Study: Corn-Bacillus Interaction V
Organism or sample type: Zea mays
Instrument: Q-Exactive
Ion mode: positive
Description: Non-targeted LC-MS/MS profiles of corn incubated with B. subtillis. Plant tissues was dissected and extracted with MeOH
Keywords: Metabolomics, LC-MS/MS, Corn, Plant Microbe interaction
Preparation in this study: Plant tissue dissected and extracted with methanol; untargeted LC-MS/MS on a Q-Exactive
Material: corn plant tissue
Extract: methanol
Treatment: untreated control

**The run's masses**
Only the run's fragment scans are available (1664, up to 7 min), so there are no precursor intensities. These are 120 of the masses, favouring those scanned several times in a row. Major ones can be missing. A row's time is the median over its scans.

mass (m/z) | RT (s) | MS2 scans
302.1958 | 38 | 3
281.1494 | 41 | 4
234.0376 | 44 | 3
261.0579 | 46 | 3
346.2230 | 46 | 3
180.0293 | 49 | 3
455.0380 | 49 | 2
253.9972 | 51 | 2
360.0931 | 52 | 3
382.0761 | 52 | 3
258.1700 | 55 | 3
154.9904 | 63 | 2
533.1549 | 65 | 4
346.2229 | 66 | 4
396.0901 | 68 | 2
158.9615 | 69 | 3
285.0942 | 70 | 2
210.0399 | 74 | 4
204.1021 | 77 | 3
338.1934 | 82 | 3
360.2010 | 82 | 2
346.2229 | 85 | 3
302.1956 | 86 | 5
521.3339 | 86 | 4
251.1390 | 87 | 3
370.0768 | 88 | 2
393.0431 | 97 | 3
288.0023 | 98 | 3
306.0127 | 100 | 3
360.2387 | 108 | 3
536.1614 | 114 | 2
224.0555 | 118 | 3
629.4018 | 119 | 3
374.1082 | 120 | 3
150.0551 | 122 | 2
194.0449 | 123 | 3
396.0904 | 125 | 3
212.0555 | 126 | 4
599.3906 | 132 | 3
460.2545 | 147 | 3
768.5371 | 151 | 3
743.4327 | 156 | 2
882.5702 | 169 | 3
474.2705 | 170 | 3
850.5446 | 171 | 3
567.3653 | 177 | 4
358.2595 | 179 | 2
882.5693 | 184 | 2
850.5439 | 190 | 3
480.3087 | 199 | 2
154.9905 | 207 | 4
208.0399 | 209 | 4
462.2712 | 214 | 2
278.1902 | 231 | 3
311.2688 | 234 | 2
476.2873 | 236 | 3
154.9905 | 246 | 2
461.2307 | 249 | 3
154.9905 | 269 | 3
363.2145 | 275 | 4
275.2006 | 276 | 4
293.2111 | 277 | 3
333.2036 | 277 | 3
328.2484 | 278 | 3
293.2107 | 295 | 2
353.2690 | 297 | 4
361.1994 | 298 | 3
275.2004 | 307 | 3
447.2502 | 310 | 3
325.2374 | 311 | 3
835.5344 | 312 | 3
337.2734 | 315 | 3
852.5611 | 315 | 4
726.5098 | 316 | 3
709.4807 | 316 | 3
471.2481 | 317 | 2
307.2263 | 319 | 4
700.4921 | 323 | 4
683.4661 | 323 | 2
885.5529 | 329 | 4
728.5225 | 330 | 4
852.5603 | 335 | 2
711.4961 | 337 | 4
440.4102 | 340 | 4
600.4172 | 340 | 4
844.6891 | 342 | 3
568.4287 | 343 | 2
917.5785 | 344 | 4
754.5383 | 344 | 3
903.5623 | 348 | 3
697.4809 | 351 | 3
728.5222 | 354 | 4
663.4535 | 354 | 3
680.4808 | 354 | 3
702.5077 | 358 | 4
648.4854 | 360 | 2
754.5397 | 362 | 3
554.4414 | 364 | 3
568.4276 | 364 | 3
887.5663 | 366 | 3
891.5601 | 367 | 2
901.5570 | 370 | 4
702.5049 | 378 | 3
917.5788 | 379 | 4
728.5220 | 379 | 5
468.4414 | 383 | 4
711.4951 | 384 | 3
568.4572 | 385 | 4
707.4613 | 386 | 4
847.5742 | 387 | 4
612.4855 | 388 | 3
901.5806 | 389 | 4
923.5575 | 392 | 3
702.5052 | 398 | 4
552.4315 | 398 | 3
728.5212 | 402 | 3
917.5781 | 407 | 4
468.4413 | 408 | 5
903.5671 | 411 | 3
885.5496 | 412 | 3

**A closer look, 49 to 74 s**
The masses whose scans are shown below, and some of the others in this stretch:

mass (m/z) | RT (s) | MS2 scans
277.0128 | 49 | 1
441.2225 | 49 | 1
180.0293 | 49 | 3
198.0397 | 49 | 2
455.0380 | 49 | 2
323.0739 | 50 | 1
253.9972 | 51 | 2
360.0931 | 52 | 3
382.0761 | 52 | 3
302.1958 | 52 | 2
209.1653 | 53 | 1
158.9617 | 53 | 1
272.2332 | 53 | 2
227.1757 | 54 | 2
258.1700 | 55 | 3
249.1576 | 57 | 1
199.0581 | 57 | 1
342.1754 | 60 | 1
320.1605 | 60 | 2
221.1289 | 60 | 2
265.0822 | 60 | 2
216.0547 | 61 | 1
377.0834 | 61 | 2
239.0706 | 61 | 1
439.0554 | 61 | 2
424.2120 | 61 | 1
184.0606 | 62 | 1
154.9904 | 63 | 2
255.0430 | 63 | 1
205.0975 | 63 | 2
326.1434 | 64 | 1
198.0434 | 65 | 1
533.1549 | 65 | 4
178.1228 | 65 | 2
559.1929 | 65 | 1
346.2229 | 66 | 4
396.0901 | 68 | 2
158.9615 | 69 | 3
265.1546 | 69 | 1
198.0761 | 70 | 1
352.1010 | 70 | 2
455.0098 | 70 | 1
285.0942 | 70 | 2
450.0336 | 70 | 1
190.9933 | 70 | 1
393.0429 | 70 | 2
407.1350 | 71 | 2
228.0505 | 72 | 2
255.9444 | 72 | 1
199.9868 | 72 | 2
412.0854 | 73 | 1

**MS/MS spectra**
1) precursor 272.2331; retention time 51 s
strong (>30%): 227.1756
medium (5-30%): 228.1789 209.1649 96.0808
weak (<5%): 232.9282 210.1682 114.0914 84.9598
Losses from the precursor: C2H7N to 227.1756. Small ions: 96.0808 C6H10N+. Tentative formulas, best first: C14H30N3O2+, score 0.38. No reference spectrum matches.

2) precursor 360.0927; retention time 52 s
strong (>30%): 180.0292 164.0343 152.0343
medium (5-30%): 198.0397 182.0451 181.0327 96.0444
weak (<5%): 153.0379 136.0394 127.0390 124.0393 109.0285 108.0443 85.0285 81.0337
[M+H]+ of C14H17NO10; a weak lead is TRIBOA-glucoside, O=C1C(OC2OC(CO)C(O)C(O)C2O)Oc2cc(O)ccc2N1O or something close to it.
Peak assignments: 198.0397 = C8H8NO5+ | 182.0451 = C8H8NO4+ | 180.0292 = C8H6NO4+ | 164.0343 = C8H6NO3+ | 152.0343 = C7H6NO3+ | 136.0394 = C7H6NO2+ | 96.0444 = C5H6NO+ | 85.0285 = C4H5O2+

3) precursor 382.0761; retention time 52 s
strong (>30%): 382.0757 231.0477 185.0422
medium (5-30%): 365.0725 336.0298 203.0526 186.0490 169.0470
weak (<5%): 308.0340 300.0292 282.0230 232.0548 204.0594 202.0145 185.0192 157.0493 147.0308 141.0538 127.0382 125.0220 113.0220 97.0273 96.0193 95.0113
Comes out with scan 2, and together they fit one molecule, C14H17NO10, as [M+H]+ there and [M+Na]+ here. So this ion is probably C14H17NNaO10+.
Peak assignments: 382.0757 = C14H17NNaO10+ precursor | 231.0477 = C7H12NaO7+ | 203.0526 = C6H12NaO6+ | 185.0422 = C6H10NaO5+ | 169.0470 = C6H10NaO4+

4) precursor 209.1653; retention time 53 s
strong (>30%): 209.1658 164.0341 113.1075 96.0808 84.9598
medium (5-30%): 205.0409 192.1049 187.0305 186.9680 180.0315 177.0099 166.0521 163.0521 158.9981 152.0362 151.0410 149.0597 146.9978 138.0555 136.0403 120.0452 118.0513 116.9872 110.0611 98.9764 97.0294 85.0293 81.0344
Ion formula C12H21N2O+; adduct and structure open. Another ion of the same compound would help confirm this. Some main peaks are unassigned, so the spectrum may be mixed.

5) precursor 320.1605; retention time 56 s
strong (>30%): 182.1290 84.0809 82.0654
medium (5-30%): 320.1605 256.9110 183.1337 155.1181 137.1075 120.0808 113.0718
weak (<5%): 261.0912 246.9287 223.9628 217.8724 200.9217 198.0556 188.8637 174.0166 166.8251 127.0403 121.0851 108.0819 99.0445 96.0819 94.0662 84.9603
Tentative formulas, best first: C16H22N3O4+, score 0.59. Under C16H22N3O4+: fragments: 182.1290 C9H16N3O+, 155.1181 C8H15N2O+, 137.1075 C8H13N2+, 120.0808 C8H10N+, 113.0718 C5H9N2O+, 84.0809 C5H10N+, 82.0654 C5H8N+. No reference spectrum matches.

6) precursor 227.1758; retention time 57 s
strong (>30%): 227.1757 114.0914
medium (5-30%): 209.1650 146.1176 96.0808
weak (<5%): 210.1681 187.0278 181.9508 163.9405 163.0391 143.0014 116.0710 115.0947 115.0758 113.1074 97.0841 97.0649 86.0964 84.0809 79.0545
Ion formula C12H23N2O2+; adduct and structure open.
Peak assignments: 227.1757 = C12H23N2O2+ precursor | 209.1650 = C12H21N2O+ (loss of H2O) | 146.1176 = C7H16NO2+ (loss of C5H7N) | 114.0914 = C6H12NO+ | 113.1074 = C6H13N2+ | 96.0808 = C6H10N+ | 79.0545 = C6H7+

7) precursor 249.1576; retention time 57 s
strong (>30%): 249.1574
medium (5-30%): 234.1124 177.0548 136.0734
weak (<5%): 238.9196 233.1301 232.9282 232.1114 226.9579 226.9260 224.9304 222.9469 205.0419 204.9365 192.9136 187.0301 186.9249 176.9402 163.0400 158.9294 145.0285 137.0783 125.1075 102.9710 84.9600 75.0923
Tentative composition C12H22N2NaO2+. This scan alone may not settle the call.

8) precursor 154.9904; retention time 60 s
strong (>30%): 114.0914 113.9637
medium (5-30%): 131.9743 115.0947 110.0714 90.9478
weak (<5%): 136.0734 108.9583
Reads as iron adduct ion (FeC4H7N2O+). This scan alone may not settle the call.

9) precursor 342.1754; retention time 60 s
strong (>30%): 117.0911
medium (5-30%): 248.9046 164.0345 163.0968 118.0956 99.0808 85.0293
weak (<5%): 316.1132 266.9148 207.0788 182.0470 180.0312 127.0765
Ion C13H28NO9+, likely [M+NH4]+ of C13H24O9; structure open.
Peak assignments: 164.0345 = C8H6NO3+ | 163.0968 = C7H15O4+ | 117.0911 = C6H13O2+ | 99.0808 = C6H11O+ | 85.0293 = C4H5O2+

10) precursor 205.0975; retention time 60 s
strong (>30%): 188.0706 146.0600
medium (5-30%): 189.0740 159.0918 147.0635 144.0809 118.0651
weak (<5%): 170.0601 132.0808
[M+H]+ of Tryptophan (C11H12N2O2); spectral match. OC(=O)C(N)Cc1c[nH]c2ccccc12 Alternative with the same formula: O=C(O)CNCc1c[nH]c2ccccc12.
Peak assignments: 188.0706 = C11H10NO2+ (loss of NH3) | 170.0601 = C11H8NO+ (loss of H2O + NH3) | 159.0918 = C10H11N2+ (loss of CH2O2) | 146.0600 = C9H8NO+ (loss of C2H5NO) | 144.0809 = C10H10N+ (loss of CH3NO2) | 132.0808 = C9H10N+ (loss of C2H3NO2) | 118.0651 = C8H8N+ (loss of C3H5NO2)

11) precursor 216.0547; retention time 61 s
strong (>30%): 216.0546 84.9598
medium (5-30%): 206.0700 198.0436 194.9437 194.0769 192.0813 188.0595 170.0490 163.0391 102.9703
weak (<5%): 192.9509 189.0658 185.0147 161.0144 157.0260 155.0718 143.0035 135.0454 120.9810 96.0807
Reads as calcium adduct ion (CaC8H13N2ONa+).

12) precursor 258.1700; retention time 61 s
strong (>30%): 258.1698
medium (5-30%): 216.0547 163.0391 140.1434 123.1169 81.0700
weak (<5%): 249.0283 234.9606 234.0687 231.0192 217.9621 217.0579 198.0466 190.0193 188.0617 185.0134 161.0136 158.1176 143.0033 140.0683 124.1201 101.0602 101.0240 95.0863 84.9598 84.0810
Ion formula C13H24NO4+; adduct and structure open. This scan alone may not settle the call.

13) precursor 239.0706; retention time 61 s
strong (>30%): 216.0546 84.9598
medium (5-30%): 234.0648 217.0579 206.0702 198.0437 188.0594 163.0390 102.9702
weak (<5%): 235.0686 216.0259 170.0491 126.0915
Reads as calcium adduct ion (CaC9H15N2O3+).

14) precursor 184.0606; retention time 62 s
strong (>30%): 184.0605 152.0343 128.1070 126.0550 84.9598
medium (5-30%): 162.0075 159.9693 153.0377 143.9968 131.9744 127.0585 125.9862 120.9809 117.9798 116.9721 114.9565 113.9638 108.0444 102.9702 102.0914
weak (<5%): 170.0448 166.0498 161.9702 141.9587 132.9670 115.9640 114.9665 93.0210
Ion C8H10NO4+, likely [M+H]+ of C8H9NO4; structure open.

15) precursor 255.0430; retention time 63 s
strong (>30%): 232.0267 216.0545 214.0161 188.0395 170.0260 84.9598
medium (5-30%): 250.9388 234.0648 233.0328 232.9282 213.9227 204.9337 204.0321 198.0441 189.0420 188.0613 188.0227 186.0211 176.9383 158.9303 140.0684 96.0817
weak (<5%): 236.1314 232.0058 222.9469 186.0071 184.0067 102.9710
Reads as iron adduct ion (FeC10H14N3Na+).

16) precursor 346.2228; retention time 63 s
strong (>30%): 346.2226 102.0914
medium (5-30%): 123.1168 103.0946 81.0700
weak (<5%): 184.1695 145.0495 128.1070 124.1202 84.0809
Ion C17H32NO6+, likely [M+H]+ of C17H31NO6; structure open.
Structure candidates for C17H31NO6 [M+H]+, most likely first: CC1(C)CC(OC(=O)CCC(=O)OCCO)CC(C)(C)N1CCO (in silico) 0.16 | CC1(C)CC(OCCOC(=O)CCC(=O)O)CC(C)(C)N1CCO (in silico) 0.05 | none of these 0.79
Peak assignments: 346.2226 = C17H32NO6+ precursor | 145.0495 = C6H9O4+ | 128.1070 = C7H14NO+ | 102.0914 = C5H12NO+ | 81.0700 = C6H9+

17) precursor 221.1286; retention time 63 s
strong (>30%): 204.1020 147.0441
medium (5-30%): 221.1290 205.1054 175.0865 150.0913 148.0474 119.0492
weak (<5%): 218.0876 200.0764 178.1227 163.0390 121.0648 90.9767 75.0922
Tentatively N-(3-aminopropyl)-3-(4-hydroxyphenyl)prop-2-enimidic acid, NCCCNC(=O)C=Cc1ccc(O)cc1 (C12H16N2O2, [M+H]+).
Structure candidates for C12H16N2O2 [M+H]+, most likely first: N-(3-aminopropyl)-3-(4-hydroxyphenyl)prop-2-enimidic acid, NCCCNC(=O)C=Cc1ccc(O)cc1 0.68 | none of these 0.32
Peak assignments: 221.1290 = C12H17N2O2+ precursor | 204.1020 = C12H14NO2+ (loss of NH3) | 178.1227 = C11H16NO+ (loss of HNCO) | 175.0865 = C10H11N2O+ (loss of C2H6O) | 150.0913 = C9H12NO+ (loss of C3H5NO) | 147.0441 = C9H7O2+ (loss of C3H10N2) | 121.0648 = C8H9O+ | 119.0492 = C8H7O+

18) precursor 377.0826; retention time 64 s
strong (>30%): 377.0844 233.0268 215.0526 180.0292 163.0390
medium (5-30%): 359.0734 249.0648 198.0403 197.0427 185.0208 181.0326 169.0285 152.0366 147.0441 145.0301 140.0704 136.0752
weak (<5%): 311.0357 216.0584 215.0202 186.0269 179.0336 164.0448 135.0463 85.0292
Tentative composition C16H18NaO9+.
Peak assignments: 377.0844 = C16H18NaO9+ precursor | 359.0734 = C16H16NaO8+ (loss of H2O) | 233.0268 = C6H10NaO8+ | 215.0526 = C7H12NaO6+ | 197.0427 = C7H10NaO5+ | 185.0208 = C9H6NaO3+ | 163.0390 = C9H7O3+ | 147.0441 = C9H7O2+

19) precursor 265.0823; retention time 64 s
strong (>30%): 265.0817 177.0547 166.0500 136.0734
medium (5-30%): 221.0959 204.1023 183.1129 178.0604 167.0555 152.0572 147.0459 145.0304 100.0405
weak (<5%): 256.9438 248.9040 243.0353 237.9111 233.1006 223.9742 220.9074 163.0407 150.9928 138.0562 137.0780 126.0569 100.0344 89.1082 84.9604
Tentative composition C12H13N2O5+. This scan alone may not settle the call.
Peak assignments: 265.0817 = C12H13N2O5+ precursor | 177.0547 = C10H9O3+ (loss of C2H4N2O2) | 166.0500 = C8H8NO3+ (loss of C4H5NO2) | 152.0572 = C7H8N2O2+•

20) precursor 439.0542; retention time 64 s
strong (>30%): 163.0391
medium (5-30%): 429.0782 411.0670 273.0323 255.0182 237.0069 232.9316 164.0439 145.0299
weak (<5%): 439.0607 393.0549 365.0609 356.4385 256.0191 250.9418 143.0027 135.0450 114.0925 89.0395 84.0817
Reads as calcium adduct ion (CaC17H19O11+).

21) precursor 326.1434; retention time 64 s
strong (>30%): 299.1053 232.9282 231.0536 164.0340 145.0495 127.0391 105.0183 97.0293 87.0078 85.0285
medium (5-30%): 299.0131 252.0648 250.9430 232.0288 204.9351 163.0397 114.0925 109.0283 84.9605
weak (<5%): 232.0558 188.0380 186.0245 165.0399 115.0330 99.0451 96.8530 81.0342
Ion formula C12H24NO9+; adduct and structure open.
Peak assignments: 186.0245 = C3H8NO8+ | 164.0340 = C8H6NO3+ | 163.0397 = C9H7O3+ | 145.0495 = C6H9O4+ | 127.0391 = C6H7O3+ | 109.0283 = C6H5O2+ | 105.0183 = C3H5O4+ | 99.0451 = C5H7O2+ | 97.0293 = C5H5O2+ | 87.0078 = C3H3O3+ | 85.0285 = C4H5O2+ | 81.0342 = C5H5O+

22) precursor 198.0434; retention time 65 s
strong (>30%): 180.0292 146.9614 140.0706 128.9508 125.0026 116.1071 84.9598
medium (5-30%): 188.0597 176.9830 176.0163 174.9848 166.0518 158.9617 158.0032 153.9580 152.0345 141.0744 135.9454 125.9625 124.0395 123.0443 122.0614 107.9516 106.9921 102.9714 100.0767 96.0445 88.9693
Small ions: 100.0767 C5H10NO+. No confident formula. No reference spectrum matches.

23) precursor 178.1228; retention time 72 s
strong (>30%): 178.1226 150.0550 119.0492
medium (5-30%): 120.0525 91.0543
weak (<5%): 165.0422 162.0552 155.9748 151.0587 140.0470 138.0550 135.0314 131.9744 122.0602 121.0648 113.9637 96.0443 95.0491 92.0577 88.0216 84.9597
Ion formula C11H16NO+; adduct and structure open.
Peak assignments: 178.1226 = C11H16NO+ precursor | 122.0602 = C7H8NO+ (loss of C4H8) | 119.0492 = C8H7O+ (loss of C3H9N) | 95.0491 = C6H7O+ (loss of C5H9N) | 91.0543 = C7H7+ (loss of C4H9NO)

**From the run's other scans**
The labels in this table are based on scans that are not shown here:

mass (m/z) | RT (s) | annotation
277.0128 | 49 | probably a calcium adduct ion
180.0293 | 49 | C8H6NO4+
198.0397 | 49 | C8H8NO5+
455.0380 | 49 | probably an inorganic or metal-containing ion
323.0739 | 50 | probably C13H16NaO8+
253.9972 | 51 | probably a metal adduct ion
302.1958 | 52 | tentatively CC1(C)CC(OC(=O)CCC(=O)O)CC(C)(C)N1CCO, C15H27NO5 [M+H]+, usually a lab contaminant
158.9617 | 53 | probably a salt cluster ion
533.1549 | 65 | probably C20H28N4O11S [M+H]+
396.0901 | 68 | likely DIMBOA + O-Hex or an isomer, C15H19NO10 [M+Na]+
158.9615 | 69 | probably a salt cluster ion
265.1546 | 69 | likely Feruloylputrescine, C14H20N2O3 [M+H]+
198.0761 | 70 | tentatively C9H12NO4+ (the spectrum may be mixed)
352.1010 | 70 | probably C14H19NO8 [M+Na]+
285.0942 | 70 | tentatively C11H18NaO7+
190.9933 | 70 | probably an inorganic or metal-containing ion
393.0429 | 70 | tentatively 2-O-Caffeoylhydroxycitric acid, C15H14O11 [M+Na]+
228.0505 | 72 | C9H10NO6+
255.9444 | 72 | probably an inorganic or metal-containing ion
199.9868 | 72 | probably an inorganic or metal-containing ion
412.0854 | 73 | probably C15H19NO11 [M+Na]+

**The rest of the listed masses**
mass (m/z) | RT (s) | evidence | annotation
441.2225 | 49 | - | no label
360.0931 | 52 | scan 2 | tentatively TRIBOA-glucoside or an isomer, C14H17NO10 [M+H]+
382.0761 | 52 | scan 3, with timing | probably [M+Na]+ of the molecule that gives 360.0931 (tentatively TRIBOA-glucoside or an isomer)
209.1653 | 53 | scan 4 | probably C12H21N2O+ (the spectrum may be mixed)
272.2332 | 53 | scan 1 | no label
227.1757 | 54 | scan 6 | C12H23N2O2+
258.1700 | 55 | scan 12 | probably C13H24NO4+
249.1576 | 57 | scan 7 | tentatively C12H22N2NaO2+
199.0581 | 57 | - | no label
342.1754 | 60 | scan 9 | probably C13H24O9 [M+NH4]+
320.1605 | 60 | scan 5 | no label
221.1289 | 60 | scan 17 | tentatively N-(3-aminopropyl)-3-(4-hydroxyphenyl)prop-2-enimidic acid, C12H16N2O2 [M+H]+
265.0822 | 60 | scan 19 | tentatively C12H13N2O5+
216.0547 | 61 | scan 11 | probably a calcium adduct ion
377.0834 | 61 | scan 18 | tentatively C16H18NaO9+
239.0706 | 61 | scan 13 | probably a calcium adduct ion
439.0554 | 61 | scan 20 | probably a calcium adduct ion
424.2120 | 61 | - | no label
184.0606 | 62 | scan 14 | probably C8H9NO4 [M+H]+
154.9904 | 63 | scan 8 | probably an iron adduct ion
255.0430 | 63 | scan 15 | probably an iron adduct ion
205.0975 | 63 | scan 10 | putatively Tryptophan or an isomer, C11H12N2O2 [M+H]+
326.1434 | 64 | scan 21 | C12H24NO9+
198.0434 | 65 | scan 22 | no label
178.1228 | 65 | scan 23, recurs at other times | C11H16NO+ (perhaps background, or a peak's tail)
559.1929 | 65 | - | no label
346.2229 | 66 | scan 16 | probably C17H31NO6 [M+H]+
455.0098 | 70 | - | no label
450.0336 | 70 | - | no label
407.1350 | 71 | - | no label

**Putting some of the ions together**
- At 52 s, 2 masses probably come from one molecule, tentatively TRIBOA-glucoside or an isomer (C14H17NO10): 360.0931 [M+H]+ and 382.0761 [M+Na]+.